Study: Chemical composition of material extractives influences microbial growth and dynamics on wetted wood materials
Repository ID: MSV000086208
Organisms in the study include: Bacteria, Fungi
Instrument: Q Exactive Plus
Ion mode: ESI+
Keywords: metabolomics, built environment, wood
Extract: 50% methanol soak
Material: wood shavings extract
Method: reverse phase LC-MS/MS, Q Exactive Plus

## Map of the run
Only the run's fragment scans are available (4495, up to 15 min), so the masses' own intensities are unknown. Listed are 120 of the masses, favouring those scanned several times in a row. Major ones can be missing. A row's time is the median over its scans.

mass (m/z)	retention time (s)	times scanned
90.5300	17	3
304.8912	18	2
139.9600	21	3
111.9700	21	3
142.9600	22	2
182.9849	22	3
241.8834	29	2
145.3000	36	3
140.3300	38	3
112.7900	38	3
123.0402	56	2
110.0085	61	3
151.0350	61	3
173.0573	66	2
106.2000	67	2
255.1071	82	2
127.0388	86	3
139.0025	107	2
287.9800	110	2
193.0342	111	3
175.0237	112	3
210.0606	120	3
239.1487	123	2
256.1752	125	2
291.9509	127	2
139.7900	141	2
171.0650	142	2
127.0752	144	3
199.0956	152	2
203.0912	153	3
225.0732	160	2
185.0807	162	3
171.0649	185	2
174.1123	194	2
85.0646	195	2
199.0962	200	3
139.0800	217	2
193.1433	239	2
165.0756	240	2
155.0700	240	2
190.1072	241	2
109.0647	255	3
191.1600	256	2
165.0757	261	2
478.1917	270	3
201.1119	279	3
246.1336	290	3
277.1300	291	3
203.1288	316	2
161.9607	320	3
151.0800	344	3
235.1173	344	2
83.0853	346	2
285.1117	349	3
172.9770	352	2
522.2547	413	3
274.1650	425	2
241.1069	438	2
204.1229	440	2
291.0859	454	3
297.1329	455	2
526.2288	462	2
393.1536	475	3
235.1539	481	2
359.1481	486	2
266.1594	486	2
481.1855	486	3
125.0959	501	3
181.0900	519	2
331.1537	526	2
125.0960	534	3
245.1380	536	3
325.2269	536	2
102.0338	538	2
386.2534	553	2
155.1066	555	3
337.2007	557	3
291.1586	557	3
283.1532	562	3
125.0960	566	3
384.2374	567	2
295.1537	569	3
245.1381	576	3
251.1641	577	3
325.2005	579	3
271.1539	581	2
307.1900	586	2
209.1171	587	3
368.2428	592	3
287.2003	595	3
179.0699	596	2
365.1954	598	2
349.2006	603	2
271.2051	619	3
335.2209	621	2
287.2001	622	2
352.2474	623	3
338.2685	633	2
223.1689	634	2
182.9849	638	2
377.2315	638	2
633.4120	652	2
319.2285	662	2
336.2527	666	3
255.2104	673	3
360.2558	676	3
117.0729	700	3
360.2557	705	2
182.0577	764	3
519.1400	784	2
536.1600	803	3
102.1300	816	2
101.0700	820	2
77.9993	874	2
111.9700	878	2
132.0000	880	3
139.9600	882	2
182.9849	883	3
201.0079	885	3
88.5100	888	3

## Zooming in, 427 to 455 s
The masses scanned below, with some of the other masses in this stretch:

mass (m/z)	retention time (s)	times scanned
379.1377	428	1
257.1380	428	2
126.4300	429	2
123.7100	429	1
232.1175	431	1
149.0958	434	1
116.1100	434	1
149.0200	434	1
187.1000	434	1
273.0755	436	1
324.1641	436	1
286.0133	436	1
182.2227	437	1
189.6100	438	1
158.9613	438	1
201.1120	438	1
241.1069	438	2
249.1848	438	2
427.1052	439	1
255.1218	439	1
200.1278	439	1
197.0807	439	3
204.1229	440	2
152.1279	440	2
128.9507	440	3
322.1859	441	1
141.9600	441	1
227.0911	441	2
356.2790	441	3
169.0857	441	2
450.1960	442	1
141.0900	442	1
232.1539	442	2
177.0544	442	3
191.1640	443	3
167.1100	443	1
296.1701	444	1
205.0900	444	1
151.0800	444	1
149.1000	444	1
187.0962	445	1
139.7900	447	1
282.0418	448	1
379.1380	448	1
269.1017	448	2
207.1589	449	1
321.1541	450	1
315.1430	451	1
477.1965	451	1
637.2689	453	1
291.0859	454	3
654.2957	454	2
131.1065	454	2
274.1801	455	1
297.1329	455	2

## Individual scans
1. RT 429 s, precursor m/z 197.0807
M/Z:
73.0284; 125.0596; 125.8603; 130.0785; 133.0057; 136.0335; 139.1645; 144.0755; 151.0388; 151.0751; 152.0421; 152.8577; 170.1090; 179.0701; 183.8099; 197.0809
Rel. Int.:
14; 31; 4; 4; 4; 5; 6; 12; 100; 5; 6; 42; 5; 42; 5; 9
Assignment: Likely formula C10H12O4 ([M+H]+, ion C10H13O4+). A better scan would help confirm this.
Structure candidates for C10H12O4 [M+H]+, most likely first: beta-Hydroxypropiovanillone, COc1cc(C(=O)CCO)ccc1O 0.31; Ethyl vanillate, CCOC(=O)c1ccc(O)c(OC)c1 0.07; 2,4'-dihydroxy-3'-methoxypropiophenone, COc1cc(C(=O)C(C)O)ccc1O 0.03; other 0.59
Peak formulas, by exact mass: m/z 197.0809 precursor; m/z 179.0701 C10H11O3+ (loss of H2O); m/z 151.0751 C9H11O2+ (loss of CH2O2); m/z 151.0388 C8H7O3+ (loss of C2H6O); m/z 125.0596 C7H9O2+ (loss of C3H4O2); m/z 73.0284 C3H5O2+

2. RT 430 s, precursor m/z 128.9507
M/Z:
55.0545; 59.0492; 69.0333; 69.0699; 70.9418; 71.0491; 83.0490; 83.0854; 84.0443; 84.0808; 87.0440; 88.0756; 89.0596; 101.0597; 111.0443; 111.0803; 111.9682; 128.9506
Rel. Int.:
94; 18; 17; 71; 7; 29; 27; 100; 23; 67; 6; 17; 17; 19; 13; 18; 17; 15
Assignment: No formula scored well. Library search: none.

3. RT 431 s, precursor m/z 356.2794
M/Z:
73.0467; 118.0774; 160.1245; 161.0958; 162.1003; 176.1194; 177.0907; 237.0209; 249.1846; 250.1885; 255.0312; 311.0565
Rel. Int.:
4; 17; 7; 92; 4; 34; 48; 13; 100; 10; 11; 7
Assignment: Tentative composition C20H38NO4+.
Peak formulas, by exact mass: m/z 177.0907 C11H13O2+; m/z 176.1194 C12H16O+•; m/z 161.0958 C11H13O+; m/z 118.0774 C9H10+•

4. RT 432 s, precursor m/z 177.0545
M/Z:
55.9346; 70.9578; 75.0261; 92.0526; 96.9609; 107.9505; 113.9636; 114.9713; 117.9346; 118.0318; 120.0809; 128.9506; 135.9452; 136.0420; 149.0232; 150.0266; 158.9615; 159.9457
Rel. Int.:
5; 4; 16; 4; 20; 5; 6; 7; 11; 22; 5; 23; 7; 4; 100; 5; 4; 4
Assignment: [M+H-H2O]+ of C10H10O4; best candidate, uncertain: Monoethyl phthalate, CCOC(=O)c1ccccc1C(=O)O.
Structure candidates for C10H10O4 [M+H-H2O]+, most likely first: Monoethyl phthalate, CCOC(=O)c1ccccc1C(=O)O 0.52; other 0.48
Peak formulas, by exact mass: m/z 149.0232 C8H5O3+ (loss of C2H4)

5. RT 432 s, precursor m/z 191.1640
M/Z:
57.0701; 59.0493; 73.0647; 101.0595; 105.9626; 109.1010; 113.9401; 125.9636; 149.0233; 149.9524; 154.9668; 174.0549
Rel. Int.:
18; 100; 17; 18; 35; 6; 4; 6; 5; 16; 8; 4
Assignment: Likely formula C10H22O3 ([M+H]+, ion C10H23O3+). Likely class: Organooxygen compounds.
Structure candidates for C10H22O3 [M+H]+, most likely first: 1-(1-butoxypropan-2-yloxy)propan-2-ol, CCCCOCC(C)OCC(C)O 0.18; 2-(2-butoxypropoxy)propan-1-ol, CCCCOC(C)COC(C)CO 0.05; other 0.77
Peak formulas, by exact mass: m/z 109.1010 C8H13+; m/z 101.0595 C5H9O2+; m/z 73.0647 C4H9O+; m/z 59.0493 C3H7O+; m/z 57.0701 C4H9+

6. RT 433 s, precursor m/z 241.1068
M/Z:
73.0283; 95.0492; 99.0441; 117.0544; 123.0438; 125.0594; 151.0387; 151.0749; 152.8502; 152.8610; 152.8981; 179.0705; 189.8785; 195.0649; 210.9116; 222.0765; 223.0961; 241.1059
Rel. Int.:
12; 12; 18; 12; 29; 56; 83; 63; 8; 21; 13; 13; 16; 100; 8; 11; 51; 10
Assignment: Likely formula C12H16O5 ([M+H]+, ion C12H17O5+).
Peak formulas, by exact mass: m/z 241.1059 precursor; m/z 223.0961 C12H15O4+ (loss of H2O); m/z 195.0649 C10H11O4+ (loss of C2H6O); m/z 179.0705 C10H11O3+ (loss of C2H6O2); m/z 151.0749 C9H11O2+ (loss of C3H6O3); m/z 151.0387 C8H7O3+ (loss of C4H10O2); m/z 125.0594 C7H9O2+; m/z 123.0438 C7H7O2+; m/z 117.0544 C5H9O3+; m/z 99.0441 C5H7O2+; m/z 95.0492 C6H7O+; m/z 73.0283 C3H5O2+

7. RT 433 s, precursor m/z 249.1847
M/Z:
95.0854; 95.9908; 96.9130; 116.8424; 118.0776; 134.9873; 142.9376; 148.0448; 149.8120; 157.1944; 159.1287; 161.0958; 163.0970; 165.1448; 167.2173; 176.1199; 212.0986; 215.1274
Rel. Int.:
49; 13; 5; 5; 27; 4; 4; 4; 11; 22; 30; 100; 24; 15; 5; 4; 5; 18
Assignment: Ion formula C16H25O2+; adduct and structure open. May be an in-source fragment.
Peak formulas, by exact mass: m/z 161.0958 C11H13O+ (loss of C5H12O); m/z 118.0776 C9H10+•; m/z 95.0854 C7H11+

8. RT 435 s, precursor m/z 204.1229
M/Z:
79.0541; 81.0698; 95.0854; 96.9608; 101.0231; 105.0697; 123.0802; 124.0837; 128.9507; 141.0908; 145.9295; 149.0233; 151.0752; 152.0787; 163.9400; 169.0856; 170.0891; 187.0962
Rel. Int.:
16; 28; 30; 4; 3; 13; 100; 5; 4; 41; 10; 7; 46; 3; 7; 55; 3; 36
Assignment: Ion formula C9H18NO4+; adduct and structure open.
Peak formulas, by exact mass: m/z 187.0962 C9H15O4+ (loss of NH3); m/z 169.0856 C9H13O3+ (loss of H2O + NH3); m/z 151.0752 C9H11O2+ (loss of 2 H2O + NH3); m/z 141.0908 C8H13O2+ (loss of CH5NO2); m/z 123.0802 C8H11O+; m/z 105.0697 C8H9+; m/z 95.0854 C7H11+; m/z 81.0698 C6H9+; m/z 79.0541 C6H7+

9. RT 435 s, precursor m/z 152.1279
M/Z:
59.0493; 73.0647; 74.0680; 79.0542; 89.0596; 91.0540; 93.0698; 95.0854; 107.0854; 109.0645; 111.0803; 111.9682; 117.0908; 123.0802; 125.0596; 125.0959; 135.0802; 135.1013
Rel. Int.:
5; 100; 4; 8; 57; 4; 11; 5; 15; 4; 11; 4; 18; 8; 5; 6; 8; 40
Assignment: Likely formula C6H14O3 ([M+NH4]+, ion C6H18NO3+). Likely class: Organooxygen compounds.
Structure candidates for C6H14O3 [M+NH4]+, most likely first: 2-(2-Ethoxyethoxy)ethanol, CCOCCOCCO 0.63; other 0.37
Peak formulas, by exact mass: m/z 135.1013 C6H15O3+ (loss of NH3); m/z 117.0908 C6H13O2+ (loss of H2O + NH3); m/z 89.0596 C4H9O2+; m/z 73.0647 C4H9O+; m/z 59.0493 C3H7O+

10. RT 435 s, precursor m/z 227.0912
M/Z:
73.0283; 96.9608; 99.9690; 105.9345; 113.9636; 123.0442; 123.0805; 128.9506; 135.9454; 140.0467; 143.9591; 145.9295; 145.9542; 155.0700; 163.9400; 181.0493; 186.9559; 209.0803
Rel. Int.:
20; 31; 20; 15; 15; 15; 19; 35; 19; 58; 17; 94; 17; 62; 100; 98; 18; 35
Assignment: Likely formula C11H14O5 ([M+H]+, ion C11H15O5+). Much of the strong signal is not assigned to this ion.

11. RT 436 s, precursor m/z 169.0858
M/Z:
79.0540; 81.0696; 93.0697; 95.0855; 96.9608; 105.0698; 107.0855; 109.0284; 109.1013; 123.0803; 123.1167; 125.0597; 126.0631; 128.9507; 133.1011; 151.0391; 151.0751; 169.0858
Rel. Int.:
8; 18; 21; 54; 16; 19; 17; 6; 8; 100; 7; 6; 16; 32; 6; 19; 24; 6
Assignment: Likely formula C9H12O3 ([M+H]+, ion C9H13O3+). A better scan would help confirm this.
Peak formulas, by exact mass: m/z 169.0858 precursor; m/z 151.0751 C9H11O2+ (loss of H2O); m/z 125.0597 C7H9O2+ (loss of C2H4O); m/z 123.0803 C8H11O+ (loss of CH2O2); m/z 109.0284 C6H5O2+ (loss of C3H8O); m/z 107.0855 C8H11+ (loss of CH2O3); m/z 105.0698 C8H9+ (loss of CH2O2 + H2O); m/z 95.0855 C7H11+ (loss of C2H2O3); m/z 93.0697 C7H9+ (loss of C2H4O3); m/z 81.0696 C6H9+ (loss of C3H4O3); m/z 79.0540 C6H7+ (loss of C3H6O3)

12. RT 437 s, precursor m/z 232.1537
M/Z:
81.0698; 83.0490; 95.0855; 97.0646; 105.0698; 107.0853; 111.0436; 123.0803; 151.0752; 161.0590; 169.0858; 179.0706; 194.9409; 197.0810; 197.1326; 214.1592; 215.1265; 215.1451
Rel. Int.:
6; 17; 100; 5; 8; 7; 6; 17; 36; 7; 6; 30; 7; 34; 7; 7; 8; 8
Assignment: Likely formula C11H18O4 ([M+NH4]+, ion C11H22NO4+).
Peak formulas, by exact mass: m/z 169.0858 C9H13O3+; m/z 151.0752 C9H11O2+; m/z 123.0803 C8H11O+; m/z 111.0436 C6H7O2+; m/z 107.0853 C8H11+; m/z 105.0698 C8H9+; m/z 97.0646 C6H9O+; m/z 95.0855 C7H11+; m/z 83.0490 C5H7O+; m/z 81.0698 C6H9+

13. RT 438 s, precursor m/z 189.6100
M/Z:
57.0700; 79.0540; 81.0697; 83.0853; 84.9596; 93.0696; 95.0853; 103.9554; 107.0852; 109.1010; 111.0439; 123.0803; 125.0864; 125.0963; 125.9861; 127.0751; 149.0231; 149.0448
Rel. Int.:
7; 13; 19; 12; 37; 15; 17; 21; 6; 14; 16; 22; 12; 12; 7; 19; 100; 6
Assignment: No formula scored well. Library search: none.

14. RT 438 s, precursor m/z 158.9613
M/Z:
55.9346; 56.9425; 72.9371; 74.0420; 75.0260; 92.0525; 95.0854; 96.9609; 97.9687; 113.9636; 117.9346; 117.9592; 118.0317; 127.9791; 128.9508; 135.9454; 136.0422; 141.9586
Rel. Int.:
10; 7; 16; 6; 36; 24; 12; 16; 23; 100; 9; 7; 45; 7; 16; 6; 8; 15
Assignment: Reads as inorganic or metal-containing ion.

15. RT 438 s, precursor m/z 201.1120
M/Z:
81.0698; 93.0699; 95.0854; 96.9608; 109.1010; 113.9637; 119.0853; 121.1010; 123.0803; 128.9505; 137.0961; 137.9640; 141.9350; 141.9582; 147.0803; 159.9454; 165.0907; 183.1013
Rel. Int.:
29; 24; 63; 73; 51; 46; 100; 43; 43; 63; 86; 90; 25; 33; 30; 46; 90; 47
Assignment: Ion formula C10H17O4+; adduct and structure open.
Peak formulas, by exact mass: m/z 183.1013 C10H15O3+ (loss of H2O); m/z 165.0907 C10H13O2+ (loss of 2 H2O); m/z 147.0803 C10H11O+ (loss of 3 H2O); m/z 137.0961 C9H13O+ (loss of CH2O2 + H2O); m/z 123.0803 C8H11O+ (loss of C2H6O3); m/z 121.1010 C9H13+ (loss of CH4O4); m/z 119.0853 C9H11+; m/z 109.1010 C8H13+ (loss of C2H4O4); m/z 95.0854 C7H11+; m/z 93.0699 C7H9+; m/z 81.0698 C6H9+

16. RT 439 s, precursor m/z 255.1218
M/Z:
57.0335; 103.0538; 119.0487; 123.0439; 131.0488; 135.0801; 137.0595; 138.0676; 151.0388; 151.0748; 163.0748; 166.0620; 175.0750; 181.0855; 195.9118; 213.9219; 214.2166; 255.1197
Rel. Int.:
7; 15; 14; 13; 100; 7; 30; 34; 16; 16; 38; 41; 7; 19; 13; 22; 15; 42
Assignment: Likely formula C13H18O5 ([M+H]+, ion C13H19O5+).
Peak formulas, by exact mass: m/z 255.1197 precursor; m/z 181.0855 C10H13O3+ (loss of C3H6O2); m/z 175.0750 C11H11O2+; m/z 166.0620 C9H10O3+•; m/z 163.0748 C10H11O2+ (loss of C3H8O3); m/z 151.0748 C9H11O2+; m/z 151.0388 C8H7O3+; m/z 138.0676 C8H10O2+•; m/z 137.0595 C8H9O2+; m/z 135.0801 C9H11O+; m/z 131.0488 C9H7O+; m/z 123.0439 C7H7O2+; m/z 119.0487 C8H7O+; m/z 103.0538 C8H7+; m/z 57.0335 C3H5O+

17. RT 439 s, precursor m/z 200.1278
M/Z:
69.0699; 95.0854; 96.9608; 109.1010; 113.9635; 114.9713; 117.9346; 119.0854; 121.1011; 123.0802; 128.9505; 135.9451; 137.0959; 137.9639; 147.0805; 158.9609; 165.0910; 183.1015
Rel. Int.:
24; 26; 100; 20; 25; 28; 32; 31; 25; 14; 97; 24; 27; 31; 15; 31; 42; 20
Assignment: Likely formula C10H14O3 ([M+NH4]+, ion C10H18NO3+). Much of the strong signal is not assigned to this ion.

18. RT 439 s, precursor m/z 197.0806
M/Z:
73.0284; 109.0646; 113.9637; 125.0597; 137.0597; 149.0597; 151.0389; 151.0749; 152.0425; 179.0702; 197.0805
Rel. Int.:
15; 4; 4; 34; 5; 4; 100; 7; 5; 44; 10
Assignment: Ion formula C10H13O4+; adduct and structure open. Likely class: Organooxygen compounds.
Peak formulas, by exact mass: m/z 197.0805 precursor; m/z 179.0702 C10H11O3+ (loss of H2O); m/z 151.0749 C9H11O2+ (loss of CH2O2); m/z 151.0389 C8H7O3+ (loss of C2H6O); m/z 149.0597 C9H9O2+ (loss of CH4O2); m/z 137.0597 C8H9O2+ (loss of C2H4O2); m/z 125.0597 C7H9O2+ (loss of C3H4O2); m/z 73.0284 C3H5O2+

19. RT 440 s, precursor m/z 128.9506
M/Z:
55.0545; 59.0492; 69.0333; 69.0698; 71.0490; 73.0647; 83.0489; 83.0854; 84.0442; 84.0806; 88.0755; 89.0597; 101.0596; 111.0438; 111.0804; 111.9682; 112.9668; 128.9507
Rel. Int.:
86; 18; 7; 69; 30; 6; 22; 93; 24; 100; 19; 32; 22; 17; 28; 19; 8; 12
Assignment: No formula scored well. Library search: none.

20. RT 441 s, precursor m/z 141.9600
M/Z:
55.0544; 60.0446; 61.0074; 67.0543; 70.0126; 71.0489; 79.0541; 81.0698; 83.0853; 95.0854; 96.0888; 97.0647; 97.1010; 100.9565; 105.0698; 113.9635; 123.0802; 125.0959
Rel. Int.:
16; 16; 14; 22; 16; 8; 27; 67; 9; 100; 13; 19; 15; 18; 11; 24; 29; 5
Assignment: No formula scored well. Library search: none.

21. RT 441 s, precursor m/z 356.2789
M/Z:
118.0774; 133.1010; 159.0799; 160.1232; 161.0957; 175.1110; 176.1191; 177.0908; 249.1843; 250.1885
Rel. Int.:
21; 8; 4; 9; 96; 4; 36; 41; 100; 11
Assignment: Tentative composition C20H38NO4+.
Peak formulas, by exact mass: m/z 177.0908 C11H13O2+; m/z 176.1191 C12H16O+•; m/z 161.0957 C11H13O+; m/z 133.1010 C10H13+; m/z 118.0774 C9H10+•

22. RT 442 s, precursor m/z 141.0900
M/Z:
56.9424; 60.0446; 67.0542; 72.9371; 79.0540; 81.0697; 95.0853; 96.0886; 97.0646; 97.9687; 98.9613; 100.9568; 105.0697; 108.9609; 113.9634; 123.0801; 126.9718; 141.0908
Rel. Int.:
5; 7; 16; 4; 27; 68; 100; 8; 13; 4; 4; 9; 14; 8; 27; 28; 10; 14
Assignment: Ion formula C8H13O2+; adduct and structure open.
Peak formulas, by exact mass: m/z 141.0908 precursor; m/z 123.0801 C8H11O+ (loss of H2O); m/z 105.0697 C8H9+ (loss of 2 H2O); m/z 97.0646 C6H9O+ (loss of C2H4O); m/z 95.0853 C7H11+ (loss of CH2O2); m/z 81.0697 C6H9+ (loss of C2H4O2); m/z 79.0540 C6H7+ (loss of C2H6O2); m/z 67.0542 C5H7+ (loss of C3H6O2)

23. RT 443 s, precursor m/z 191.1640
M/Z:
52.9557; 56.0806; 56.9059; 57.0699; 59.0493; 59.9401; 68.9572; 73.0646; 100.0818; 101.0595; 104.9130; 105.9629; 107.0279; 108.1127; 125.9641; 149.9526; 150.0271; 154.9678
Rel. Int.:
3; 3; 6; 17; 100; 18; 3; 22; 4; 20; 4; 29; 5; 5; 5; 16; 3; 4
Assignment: Likely formula C10H22O3 ([M+H]+, ion C10H23O3+). Likely class: Organooxygen compounds.
Structure candidates for C10H22O3 [M+H]+, most likely first: 1-(1-butoxypropan-2-yloxy)propan-2-ol, CCCCOCC(C)OCC(C)O 0.11; 3-(3-butoxypropoxy)propan-1-ol, CCCCOCCCOCCCO (in silico) 0.09; other 0.80
Peak formulas, by exact mass: m/z 101.0595 C5H9O2+; m/z 73.0646 C4H9O+; m/z 59.0493 C3H7O+; m/z 57.0699 C4H9+

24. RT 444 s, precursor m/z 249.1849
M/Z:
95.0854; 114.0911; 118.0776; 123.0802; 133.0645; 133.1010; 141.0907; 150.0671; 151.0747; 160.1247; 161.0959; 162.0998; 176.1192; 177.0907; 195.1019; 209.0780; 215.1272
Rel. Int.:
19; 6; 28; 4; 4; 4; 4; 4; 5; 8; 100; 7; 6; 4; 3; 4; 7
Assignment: Ion formula C16H25O2+; adduct and structure open. May be an in-source fragment.
Peak formulas, by exact mass: m/z 177.0907 C11H13O2+ (loss of C5H12); m/z 161.0959 C11H13O+ (loss of C5H12O); m/z 151.0747 C9H11O2+ (loss of C7H14); m/z 141.0907 C8H13O2+; m/z 133.1010 C10H13+; m/z 118.0776 C9H10+•; m/z 95.0854 C7H11+

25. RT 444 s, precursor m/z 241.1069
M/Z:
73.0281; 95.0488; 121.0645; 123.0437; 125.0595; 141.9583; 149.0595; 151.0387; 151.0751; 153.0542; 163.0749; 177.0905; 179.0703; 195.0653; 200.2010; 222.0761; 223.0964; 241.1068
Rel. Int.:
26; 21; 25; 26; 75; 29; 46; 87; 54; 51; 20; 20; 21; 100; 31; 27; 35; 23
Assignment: Likely formula C12H16O5 ([M+H]+, ion C12H17O5+).
Peak formulas, by exact mass: m/z 241.1068 precursor; m/z 223.0964 C12H15O4+ (loss of H2O); m/z 195.0653 C10H11O4+ (loss of C2H6O); m/z 179.0703 C10H11O3+ (loss of C2H6O2); m/z 177.0905 C11H13O2+ (loss of CH2O2 + H2O); m/z 163.0749 C10H11O2+ (loss of C2H6O3); m/z 153.0542 C8H9O3+ (loss of C4H8O2); m/z 151.0751 C9H11O2+ (loss of C3H6O3); m/z 151.0387 C8H7O3+ (loss of C4H10O2); m/z 149.0595 C9H9O2+ (loss of C3H8O3); m/z 125.0595 C7H9O2+; m/z 123.0437 C7H7O2+; m/z 121.0645 C8H9O+; m/z 95.0488 C6H7O+; m/z 73.0281 C3H5O2+

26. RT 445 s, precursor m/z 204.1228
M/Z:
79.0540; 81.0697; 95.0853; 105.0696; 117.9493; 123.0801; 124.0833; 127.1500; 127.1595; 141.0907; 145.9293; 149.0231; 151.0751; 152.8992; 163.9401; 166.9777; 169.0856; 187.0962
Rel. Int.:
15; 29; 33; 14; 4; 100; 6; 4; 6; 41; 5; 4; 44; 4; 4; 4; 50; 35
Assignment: Ion formula C9H18NO4+; adduct and structure open.
Peak formulas, by exact mass: m/z 187.0962 C9H15O4+ (loss of NH3); m/z 169.0856 C9H13O3+ (loss of H2O + NH3); m/z 151.0751 C9H11O2+ (loss of 2 H2O + NH3); m/z 141.0907 C8H13O2+ (loss of CH5NO2); m/z 123.0801 C8H11O+; m/z 105.0696 C8H9+; m/z 95.0853 C7H11+; m/z 81.0697 C6H9+; m/z 79.0540 C6H7+

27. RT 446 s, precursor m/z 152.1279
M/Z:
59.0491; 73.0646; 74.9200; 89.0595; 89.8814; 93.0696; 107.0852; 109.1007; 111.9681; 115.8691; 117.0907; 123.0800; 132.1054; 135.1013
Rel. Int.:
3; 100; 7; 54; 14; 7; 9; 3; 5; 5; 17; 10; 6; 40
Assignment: Likely formula C6H14O3 ([M+NH4]+, ion C6H18NO3+). Likely class: Organooxygen compounds.
Structure candidates for C6H14O3 [M+NH4]+, most likely first: 2-(2-Ethoxyethoxy)ethanol, CCOCCOCCO 0.61; other 0.39
Peak formulas, by exact mass: m/z 135.1013 C6H15O3+ (loss of NH3); m/z 117.0907 C6H13O2+ (loss of H2O + NH3); m/z 89.0595 C4H9O2+; m/z 73.0646 C4H9O+

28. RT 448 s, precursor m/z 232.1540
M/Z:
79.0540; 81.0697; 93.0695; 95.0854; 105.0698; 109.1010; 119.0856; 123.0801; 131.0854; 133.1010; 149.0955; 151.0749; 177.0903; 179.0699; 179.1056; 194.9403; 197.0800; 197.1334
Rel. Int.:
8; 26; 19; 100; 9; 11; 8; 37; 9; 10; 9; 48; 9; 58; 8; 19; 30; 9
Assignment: Likely formula C11H18O4 ([M+NH4]+, ion C11H22NO4+).
Peak formulas, by exact mass: m/z 179.1056 C11H15O2+ (loss of 2 H2O + NH3); m/z 151.0749 C9H11O2+; m/z 149.0955 C10H13O+; m/z 133.1010 C10H13+; m/z 131.0854 C10H11+; m/z 123.0801 C8H11O+; m/z 119.0856 C9H11+; m/z 109.1010 C8H13+; m/z 105.0698 C8H9+; m/z 95.0854 C7H11+; m/z 93.0695 C7H9+; m/z 81.0697 C6H9+; m/z 79.0540 C6H7+

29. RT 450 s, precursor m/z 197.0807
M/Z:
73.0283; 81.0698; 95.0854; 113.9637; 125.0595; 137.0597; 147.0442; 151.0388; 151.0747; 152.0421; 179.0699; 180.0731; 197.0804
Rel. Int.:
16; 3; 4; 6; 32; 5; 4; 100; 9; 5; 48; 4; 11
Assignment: Ion formula C10H13O4+; adduct and structure open.
Peak formulas, by exact mass: m/z 197.0804 precursor; m/z 179.0699 C10H11O3+ (loss of H2O); m/z 151.0747 C9H11O2+ (loss of CH2O2); m/z 151.0388 C8H7O3+ (loss of C2H6O); m/z 147.0442 C9H7O2+; m/z 137.0597 C8H9O2+ (loss of C2H4O2); m/z 125.0595 C7H9O2+ (loss of C3H4O2); m/z 73.0283 C3H5O2+

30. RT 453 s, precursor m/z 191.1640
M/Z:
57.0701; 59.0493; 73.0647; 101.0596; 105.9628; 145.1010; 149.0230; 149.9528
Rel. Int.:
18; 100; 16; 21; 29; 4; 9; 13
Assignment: Likely formula C10H22O3 ([M+H]+, ion C10H23O3+). Likely class: Organooxygen compounds.
Structure candidates for C10H22O3 [M+H]+, most likely first: 1-(1-butoxypropan-2-yloxy)propan-2-ol, CCCCOCC(C)OCC(C)O 0.20; 2-(2-butoxypropoxy)propan-1-ol, CCCCOC(C)COC(C)CO 0.04; other 0.76
Peak formulas, by exact mass: m/z 101.0596 C5H9O2+; m/z 73.0647 C4H9O+; m/z 59.0493 C3H7O+; m/z 57.0701 C4H9+

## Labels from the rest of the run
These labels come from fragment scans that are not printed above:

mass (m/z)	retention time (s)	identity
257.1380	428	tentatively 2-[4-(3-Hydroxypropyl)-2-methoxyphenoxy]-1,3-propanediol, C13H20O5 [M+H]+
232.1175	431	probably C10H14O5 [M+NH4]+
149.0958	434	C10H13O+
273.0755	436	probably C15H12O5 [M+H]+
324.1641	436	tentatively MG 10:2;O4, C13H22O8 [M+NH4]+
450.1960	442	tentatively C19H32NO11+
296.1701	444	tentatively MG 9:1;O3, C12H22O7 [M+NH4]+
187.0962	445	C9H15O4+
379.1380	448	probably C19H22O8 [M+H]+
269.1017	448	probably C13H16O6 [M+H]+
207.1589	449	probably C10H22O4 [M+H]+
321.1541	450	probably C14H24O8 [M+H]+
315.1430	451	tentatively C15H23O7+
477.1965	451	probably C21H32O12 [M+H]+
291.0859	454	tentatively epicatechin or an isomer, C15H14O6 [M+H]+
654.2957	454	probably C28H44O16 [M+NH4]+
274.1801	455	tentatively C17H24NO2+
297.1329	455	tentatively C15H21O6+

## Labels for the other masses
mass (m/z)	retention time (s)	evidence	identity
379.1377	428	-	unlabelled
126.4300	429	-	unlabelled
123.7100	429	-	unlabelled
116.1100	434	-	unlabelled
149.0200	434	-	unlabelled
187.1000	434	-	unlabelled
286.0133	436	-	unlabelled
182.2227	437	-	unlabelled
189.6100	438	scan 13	unlabelled
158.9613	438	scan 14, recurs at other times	probably an inorganic or metal-containing ion (perhaps background, or a peak's tail)
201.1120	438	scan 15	C10H17O4+
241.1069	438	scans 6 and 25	probably C12H16O5 [M+H]+
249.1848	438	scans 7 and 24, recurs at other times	C16H25O2+ (perhaps background, or a peak's tail)
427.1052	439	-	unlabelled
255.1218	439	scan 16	probably C13H18O5 [M+H]+
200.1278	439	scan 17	probably C10H14O3 [M+NH4]+ (the spectrum may be mixed)
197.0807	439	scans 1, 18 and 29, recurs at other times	probably C10H12O4 [M+H]+ (perhaps background, or a peak's tail)
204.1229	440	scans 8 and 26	C9H18NO4+
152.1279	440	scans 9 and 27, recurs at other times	probably C6H14O3 [M+NH4]+ (perhaps background, or a peak's tail)
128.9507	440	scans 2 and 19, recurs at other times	unlabelled (perhaps background, or a peak's tail)
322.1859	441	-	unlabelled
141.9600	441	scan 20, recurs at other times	unlabelled (perhaps background, or a peak's tail)
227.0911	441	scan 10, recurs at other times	probably C11H14O5 [M+H]+ (the spectrum may be mixed) (perhaps background, or a peak's tail)
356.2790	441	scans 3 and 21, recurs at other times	tentatively C20H38NO4+ (perhaps background, or a peak's tail)
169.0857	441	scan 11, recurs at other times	probably C9H12O3 [M+H]+ (perhaps background, or a peak's tail)
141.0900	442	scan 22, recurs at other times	C8H13O2+ (perhaps background, or a peak's tail)
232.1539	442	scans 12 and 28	probably C11H18O4 [M+NH4]+
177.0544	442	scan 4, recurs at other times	tentatively Monoethyl phthalate, C10H10O4 [M+H-H2O]+, usually a lab contaminant (perhaps background, or a peak's tail)
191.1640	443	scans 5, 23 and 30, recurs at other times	probably C10H22O3 [M+H]+ (perhaps background, or a peak's tail)
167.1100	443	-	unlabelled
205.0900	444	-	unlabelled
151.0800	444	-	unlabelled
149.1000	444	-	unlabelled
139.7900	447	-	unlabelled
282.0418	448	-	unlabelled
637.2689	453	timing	probably [M+H]+ of the molecule that gives 654.2957 (C28H44O16)
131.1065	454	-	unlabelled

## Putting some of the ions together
- At 454 s, 2 masses probably come from one molecule, C28H44O16: 654.2957 [M+NH4]+ and 637.2689 [M+H]+.